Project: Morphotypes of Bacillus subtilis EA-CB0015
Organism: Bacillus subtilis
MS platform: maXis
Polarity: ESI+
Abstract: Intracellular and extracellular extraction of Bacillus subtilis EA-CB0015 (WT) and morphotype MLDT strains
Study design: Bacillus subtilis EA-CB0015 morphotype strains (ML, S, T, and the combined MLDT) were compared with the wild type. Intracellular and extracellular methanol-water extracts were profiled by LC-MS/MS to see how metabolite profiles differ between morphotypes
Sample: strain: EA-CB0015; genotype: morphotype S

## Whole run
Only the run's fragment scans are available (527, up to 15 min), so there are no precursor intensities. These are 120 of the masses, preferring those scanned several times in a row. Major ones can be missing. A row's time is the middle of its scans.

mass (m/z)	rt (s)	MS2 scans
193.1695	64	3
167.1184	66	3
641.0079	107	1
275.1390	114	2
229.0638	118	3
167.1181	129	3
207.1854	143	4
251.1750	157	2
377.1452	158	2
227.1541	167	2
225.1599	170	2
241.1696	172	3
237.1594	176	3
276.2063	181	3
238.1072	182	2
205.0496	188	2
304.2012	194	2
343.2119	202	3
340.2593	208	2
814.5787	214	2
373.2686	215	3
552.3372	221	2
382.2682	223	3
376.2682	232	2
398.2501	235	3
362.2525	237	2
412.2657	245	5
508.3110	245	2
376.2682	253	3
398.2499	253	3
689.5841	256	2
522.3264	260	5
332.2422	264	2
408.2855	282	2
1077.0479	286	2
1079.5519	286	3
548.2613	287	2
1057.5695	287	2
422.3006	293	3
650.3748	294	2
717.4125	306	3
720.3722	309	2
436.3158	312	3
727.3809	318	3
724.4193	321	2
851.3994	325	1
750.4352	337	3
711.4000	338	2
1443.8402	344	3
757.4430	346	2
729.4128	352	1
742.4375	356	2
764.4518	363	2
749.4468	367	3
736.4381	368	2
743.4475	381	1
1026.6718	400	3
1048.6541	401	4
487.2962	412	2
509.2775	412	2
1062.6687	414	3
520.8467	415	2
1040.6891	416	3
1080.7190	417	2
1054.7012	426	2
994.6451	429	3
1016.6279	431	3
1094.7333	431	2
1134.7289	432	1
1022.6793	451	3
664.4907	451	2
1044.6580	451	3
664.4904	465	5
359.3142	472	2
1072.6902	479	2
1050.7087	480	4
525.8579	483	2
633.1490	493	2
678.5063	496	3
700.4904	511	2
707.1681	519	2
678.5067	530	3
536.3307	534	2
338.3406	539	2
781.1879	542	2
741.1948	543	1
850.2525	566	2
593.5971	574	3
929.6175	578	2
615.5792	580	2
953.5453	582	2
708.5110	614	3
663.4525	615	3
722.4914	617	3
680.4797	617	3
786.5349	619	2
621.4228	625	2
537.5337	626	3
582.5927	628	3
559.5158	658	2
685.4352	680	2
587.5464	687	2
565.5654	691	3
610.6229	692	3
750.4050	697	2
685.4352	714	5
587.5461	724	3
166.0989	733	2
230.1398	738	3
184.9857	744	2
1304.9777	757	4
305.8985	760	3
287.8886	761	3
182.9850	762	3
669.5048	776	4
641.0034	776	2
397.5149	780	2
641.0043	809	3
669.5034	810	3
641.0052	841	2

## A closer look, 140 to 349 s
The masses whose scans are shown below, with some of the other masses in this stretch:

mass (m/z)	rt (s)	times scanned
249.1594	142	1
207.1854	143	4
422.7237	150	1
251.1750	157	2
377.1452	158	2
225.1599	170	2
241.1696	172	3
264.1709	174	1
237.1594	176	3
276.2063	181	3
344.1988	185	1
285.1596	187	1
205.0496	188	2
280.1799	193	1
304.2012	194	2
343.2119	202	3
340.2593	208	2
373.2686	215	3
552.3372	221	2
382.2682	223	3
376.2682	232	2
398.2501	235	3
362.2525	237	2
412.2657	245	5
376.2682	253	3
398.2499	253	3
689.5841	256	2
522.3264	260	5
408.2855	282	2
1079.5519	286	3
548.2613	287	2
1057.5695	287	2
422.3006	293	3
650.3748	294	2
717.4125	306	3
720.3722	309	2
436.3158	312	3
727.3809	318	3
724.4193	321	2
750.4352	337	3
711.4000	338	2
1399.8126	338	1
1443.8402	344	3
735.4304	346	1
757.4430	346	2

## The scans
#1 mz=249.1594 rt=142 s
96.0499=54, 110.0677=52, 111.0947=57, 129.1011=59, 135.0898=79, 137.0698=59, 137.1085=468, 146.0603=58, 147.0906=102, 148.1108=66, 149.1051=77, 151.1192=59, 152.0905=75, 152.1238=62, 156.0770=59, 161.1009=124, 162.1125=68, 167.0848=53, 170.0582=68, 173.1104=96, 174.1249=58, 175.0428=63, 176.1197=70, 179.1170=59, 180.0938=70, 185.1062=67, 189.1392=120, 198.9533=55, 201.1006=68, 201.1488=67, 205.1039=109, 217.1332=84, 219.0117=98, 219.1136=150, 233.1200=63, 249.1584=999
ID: Best ion formula, uncertain: C14H21N2O2+.

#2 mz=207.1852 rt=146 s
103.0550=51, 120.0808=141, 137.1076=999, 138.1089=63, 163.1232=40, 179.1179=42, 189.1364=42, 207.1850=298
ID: C13H23N2+; most likely C13H22N2 as [M+H]+. No structure assigned. This scan alone may not settle the call. Confidence 0.81.
Peak assignments:
- 207.1850 = precursor
- 163.1232 = C10H15N2+
- 137.1076 = C8H13N2+
- 120.0808 = C8H10N+
- 103.0550 = C8H7+

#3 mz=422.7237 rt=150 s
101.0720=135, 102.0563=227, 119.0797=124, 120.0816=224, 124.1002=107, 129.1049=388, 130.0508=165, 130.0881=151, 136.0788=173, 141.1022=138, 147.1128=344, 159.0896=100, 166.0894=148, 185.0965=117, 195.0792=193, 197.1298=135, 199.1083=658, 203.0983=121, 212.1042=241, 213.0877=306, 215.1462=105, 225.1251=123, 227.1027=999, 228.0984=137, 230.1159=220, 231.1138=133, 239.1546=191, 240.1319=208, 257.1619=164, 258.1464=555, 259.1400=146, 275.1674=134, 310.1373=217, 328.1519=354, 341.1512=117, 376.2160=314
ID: By mass alone: 130.0881 C6H12NO2+, 120.0816 C8H10N+, 102.0563 C4H8NO2+, 101.0720 C4H9N2O+. No formula scored well. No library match.

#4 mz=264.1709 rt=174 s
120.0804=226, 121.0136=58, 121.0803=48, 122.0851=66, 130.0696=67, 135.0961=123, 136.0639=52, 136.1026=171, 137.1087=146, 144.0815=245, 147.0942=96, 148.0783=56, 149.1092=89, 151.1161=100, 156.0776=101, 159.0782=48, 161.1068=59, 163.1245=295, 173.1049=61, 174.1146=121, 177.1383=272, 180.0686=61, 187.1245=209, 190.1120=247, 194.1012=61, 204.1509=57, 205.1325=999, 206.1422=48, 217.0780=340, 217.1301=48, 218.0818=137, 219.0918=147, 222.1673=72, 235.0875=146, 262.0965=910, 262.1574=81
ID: By mass alone: 144.0815 C10H10N+, 137.1087 C8H13N2+. No formula scored well. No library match.

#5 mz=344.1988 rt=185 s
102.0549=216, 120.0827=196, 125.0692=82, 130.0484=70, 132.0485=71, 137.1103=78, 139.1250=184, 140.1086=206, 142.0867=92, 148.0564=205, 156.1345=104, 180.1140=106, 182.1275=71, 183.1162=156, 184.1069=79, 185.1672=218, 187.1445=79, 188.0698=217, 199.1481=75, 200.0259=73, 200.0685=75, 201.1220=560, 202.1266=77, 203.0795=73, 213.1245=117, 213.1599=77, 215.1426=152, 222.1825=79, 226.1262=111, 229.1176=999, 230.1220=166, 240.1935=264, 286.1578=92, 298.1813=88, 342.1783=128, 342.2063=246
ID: By mass alone: 140.1086 C8H14NO+, 102.0549 C4H8NO2+. No formula scored well. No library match.

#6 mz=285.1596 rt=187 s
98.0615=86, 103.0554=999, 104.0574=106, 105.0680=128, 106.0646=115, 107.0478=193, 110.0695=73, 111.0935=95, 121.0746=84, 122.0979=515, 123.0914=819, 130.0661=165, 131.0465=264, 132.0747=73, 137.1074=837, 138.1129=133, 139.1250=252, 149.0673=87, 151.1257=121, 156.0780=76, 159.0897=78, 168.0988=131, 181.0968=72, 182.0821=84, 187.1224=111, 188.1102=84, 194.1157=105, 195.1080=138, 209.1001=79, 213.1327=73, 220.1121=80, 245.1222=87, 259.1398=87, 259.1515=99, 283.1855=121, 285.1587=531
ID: C17H21N2O2+; most likely C17H20N2O2 as [M+H]+. No structure assigned. Confidence 0.87.
Peak assignments:
- 285.1587 = precursor
- 220.1121 = C16H14N+
- 187.1224 = C12H15N2+
- 181.0968 = C9H13N2O2+
- 137.1074 = C8H13N2+
- 130.0661 = C9H8N+
- 123.0914 = C7H11N2+
- 122.0979 = C8H12N+
- 111.0935 = C6H11N2+
- 106.0646 = C7H8N+
- 103.0554 = C8H7+
- 98.0615 = C5H8NO+
Ranked candidates for C17H20N2O2 [M+H]+:
- tropicamide, CCN(Cc1ccncc1)C(=O)C(CO)c1ccccc1, p=18%
- none of these, p=82%

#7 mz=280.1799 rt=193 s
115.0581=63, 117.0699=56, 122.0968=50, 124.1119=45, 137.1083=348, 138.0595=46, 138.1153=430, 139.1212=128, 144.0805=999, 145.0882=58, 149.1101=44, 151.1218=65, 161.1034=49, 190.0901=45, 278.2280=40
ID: C18H22N3+; most likely C18H21N3 as [M+H]+. No structure assigned. Confidence 0.83.
Peak assignments:
- 144.0805 = C10H10N+
- 137.1083 = C8H13N2+
- 124.1119 = C8H14N+
- 122.0968 = C8H12N+
- 117.0699 = C9H9+

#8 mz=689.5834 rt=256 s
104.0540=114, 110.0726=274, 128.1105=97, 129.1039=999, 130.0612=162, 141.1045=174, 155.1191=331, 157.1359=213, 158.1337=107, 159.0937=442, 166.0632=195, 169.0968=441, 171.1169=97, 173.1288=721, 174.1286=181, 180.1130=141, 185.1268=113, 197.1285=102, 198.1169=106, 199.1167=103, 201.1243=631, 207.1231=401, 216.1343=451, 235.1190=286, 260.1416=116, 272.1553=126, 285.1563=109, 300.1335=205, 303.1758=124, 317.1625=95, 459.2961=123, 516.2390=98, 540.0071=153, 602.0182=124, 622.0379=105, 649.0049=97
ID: By mass alone: 174.1286 C12H16N+, 129.1039 C6H13N2O+. No formula scored well. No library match.

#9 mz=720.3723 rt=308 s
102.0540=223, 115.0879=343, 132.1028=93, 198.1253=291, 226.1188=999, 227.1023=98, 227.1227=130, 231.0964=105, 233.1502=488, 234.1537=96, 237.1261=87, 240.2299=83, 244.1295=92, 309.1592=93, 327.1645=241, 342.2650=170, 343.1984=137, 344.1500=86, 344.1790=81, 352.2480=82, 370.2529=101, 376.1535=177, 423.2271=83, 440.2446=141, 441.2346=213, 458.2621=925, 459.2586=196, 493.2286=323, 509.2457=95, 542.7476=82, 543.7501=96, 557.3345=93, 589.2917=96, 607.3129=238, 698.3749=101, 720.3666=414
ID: By mass alone: 115.0879 C5H11N2O+, 102.0540 C4H8NO2+. No formula scored well. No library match.

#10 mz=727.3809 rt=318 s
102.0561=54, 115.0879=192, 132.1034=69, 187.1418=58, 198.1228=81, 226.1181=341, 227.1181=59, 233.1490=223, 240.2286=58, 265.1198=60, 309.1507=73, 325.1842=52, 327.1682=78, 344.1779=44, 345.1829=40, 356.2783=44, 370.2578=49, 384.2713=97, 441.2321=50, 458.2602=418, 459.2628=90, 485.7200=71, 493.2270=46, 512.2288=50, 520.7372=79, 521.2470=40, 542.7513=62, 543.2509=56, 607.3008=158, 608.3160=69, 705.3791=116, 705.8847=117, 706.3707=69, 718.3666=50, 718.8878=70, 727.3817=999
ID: By mass alone: 132.1034 C6H14NO2+, 115.0879 C5H11N2O+, 102.0561 C4H8NO2+. No formula scored well. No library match.

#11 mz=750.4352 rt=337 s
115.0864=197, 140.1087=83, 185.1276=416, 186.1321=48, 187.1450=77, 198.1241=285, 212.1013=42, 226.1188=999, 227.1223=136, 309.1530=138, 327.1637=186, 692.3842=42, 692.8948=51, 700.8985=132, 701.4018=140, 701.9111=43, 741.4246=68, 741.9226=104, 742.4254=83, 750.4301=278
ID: By mass alone: 140.1087 C8H14NO+, 115.0864 C5H11N2O+. No formula scored well. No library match.

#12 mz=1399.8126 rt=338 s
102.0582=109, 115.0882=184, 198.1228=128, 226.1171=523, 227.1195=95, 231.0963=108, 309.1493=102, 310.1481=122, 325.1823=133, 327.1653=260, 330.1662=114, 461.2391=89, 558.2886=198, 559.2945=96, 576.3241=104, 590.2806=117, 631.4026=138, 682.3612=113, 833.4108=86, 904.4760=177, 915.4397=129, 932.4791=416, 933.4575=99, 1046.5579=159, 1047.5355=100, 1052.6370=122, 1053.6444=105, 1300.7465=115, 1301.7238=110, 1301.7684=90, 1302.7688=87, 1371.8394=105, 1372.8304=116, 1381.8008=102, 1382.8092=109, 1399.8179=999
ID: Mass differences fit H2O to 1381.8008. By mass alone: 115.0882 C5H11N2O+. No formula scored well. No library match.

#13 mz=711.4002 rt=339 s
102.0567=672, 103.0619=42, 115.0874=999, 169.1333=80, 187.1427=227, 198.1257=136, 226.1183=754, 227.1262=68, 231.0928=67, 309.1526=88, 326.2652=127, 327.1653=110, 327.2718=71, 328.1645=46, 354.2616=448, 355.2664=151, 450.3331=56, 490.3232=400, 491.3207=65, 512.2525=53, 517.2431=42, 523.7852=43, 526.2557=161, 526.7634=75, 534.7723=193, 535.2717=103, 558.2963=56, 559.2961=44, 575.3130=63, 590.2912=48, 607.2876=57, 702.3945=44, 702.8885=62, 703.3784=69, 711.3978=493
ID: By mass alone: 115.0874 C5H11N2O+, 102.0567 C4H8NO2+. No formula scored well. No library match.

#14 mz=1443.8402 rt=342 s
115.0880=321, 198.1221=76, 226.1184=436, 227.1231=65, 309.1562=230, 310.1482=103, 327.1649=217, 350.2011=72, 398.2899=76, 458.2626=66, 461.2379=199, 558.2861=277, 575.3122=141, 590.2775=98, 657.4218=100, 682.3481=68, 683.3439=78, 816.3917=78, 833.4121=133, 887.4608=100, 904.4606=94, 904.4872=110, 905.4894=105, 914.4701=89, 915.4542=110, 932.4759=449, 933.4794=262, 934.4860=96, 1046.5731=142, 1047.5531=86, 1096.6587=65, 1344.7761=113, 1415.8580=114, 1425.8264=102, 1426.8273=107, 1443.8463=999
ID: Tentatively Lyngbyacyclamide A, CCCCCCCC1CC(=O)NC(C(C)C)C(=O)NC(C(O)C(C)C)C(=O)NC(CCO)C(=O)NC(CC(C)C)C(=O)NC(CCC(N)=O)C(=O)N(C)C(C(C)CC)C(=O)NC(C(O)C(N)=O)C(=O)NC(C(C)O)C(=O)N2CCCC2C(=O)NC(Cc2ccccc2)C(=O)NC(C(C)O)C(=O)N1 or a related isomer (C69H114N14O19, [M+H]+). Confidence 0.50.
Peak assignments:
- 1443.8463 = precursor
- 1426.8273 = C69H112N13O19+
- 1425.8264 = C69H113N14O18+
- 1415.8580 = C68H115N14O18+
- 350.2011 = C20H24N5O+
- 115.0880 = C5H11N2O+

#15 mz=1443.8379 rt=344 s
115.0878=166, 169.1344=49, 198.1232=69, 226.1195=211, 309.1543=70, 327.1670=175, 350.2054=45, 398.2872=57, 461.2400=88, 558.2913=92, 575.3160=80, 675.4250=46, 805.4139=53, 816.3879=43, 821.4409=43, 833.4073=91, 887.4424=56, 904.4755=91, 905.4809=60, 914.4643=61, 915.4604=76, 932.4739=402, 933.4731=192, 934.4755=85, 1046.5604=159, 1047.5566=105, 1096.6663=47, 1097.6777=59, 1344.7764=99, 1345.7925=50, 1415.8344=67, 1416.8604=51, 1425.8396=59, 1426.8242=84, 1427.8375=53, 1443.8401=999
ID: Tentatively Lyngbyacyclamide A, CCCCCCCC1CC(=O)NC(C(C)C)C(=O)NC(C(O)C(C)C)C(=O)NC(CCO)C(=O)NC(CC(C)C)C(=O)NC(CCC(N)=O)C(=O)N(C)C(C(C)CC)C(=O)NC(C(O)C(N)=O)C(=O)NC(C(C)O)C(=O)N2CCCC2C(=O)NC(Cc2ccccc2)C(=O)NC(C(C)O)C(=O)N1 or a related isomer (C69H114N14O19, [M+H]+). Confidence 0.50.
Peak assignments:
- 1443.8401 = precursor
- 1426.8242 = C69H112N13O19+
- 1425.8396 = C69H113N14O18+
- 226.1195 = C10H16N3O3+
- 169.1344 = C9H17N2O+
- 115.0878 = C5H11N2O+

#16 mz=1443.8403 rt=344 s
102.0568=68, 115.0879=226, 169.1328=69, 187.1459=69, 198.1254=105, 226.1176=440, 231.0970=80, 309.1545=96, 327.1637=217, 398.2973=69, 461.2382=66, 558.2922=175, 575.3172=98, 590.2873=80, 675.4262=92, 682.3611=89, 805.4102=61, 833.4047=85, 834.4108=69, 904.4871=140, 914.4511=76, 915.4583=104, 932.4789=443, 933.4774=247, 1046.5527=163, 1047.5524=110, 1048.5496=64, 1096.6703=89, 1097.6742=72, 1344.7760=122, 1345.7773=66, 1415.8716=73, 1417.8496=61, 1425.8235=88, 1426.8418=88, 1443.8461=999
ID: Tentatively Lyngbyacyclamide A, CCCCCCCC1CC(=O)NC(C(C)C)C(=O)NC(C(O)C(C)C)C(=O)NC(CCO)C(=O)NC(CC(C)C)C(=O)NC(CCC(N)=O)C(=O)N(C)C(C(C)CC)C(=O)NC(C(O)C(N)=O)C(=O)NC(C(C)O)C(=O)N2CCCC2C(=O)NC(Cc2ccccc2)C(=O)NC(C(C)O)C(=O)N1 or a related isomer (C69H114N14O19, [M+H]+). Confidence 0.50.
Peak assignments:
- 1443.8461 = precursor
- 187.1459 = C9H19N2O2+
- 115.0879 = C5H11N2O+

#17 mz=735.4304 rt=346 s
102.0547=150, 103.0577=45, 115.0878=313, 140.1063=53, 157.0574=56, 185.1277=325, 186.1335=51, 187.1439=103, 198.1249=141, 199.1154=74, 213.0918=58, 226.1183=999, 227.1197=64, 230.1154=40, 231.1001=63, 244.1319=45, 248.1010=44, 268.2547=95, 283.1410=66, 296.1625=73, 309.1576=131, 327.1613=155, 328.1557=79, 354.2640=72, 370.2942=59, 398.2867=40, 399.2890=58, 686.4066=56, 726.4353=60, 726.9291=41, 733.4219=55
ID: By mass alone: 115.0878 C5H11N2O+, 102.0547 C4H8NO2+. No formula scored well. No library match.

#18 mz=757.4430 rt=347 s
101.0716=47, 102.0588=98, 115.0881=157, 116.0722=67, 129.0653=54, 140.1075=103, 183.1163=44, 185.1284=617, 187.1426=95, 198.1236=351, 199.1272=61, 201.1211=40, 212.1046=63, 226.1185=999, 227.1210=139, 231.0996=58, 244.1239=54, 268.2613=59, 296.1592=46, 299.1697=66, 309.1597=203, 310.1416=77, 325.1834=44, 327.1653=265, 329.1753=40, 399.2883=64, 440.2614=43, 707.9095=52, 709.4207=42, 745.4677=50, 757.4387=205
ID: By mass alone: 116.0722 C5H10NO2+, 115.0881 C5H11N2O+. No formula scored well. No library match.

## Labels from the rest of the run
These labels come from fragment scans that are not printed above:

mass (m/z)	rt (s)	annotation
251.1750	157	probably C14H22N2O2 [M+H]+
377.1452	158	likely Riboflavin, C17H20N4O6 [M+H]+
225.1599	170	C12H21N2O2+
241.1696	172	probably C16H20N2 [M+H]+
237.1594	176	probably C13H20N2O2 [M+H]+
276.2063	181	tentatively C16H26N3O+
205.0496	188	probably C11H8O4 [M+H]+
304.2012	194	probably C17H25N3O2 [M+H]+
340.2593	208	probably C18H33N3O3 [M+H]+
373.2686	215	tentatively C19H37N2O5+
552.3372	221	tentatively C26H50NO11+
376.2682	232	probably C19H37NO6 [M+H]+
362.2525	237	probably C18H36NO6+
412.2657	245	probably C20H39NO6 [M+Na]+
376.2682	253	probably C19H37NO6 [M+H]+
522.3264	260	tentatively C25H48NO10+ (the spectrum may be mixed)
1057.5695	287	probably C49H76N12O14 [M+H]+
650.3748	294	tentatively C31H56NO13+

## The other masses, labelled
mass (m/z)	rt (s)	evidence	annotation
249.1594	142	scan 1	tentatively C14H21N2O2+
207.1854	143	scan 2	probably C13H22N2 [M+H]+
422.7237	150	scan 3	not assigned
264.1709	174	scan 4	not assigned
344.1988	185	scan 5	not assigned
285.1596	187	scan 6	probably C17H20N2O2 [M+H]+
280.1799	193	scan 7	probably C18H21N3 [M+H]+
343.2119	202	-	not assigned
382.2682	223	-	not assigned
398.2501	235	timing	probably [M+Na]+ of the molecule that gives 376.2682 (C19H37NO6)
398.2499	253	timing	probably [M+Na]+ of the molecule that gives 376.2682 (C19H37NO6)
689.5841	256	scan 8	not assigned
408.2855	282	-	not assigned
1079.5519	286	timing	probably [M+Na]+ of the molecule that gives 1057.5695 (C49H76N12O14)
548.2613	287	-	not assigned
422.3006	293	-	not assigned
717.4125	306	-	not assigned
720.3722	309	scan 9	not assigned
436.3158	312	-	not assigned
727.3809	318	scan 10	not assigned
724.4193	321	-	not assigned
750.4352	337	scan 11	not assigned
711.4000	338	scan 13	not assigned
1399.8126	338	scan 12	not assigned
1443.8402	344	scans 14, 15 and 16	tentatively Lyngbyacyclamide A or an isomer, C69H114N14O19 [M+H]+
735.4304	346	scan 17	not assigned
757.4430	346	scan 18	not assigned

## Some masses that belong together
- At 232 s, 2 masses probably come from one molecule, C19H37NO6: 376.2682 [M+H]+ and 398.2501 [M+Na]+.
- At 253 s, 2 masses probably come from one molecule, C19H37NO6: 376.2682 [M+H]+ and 398.2499 [M+Na]+.
- At 287 s, 2 masses probably come from one molecule, C49H76N12O14: 1057.5695 [M+H]+ and 1079.5519 [M+Na]+.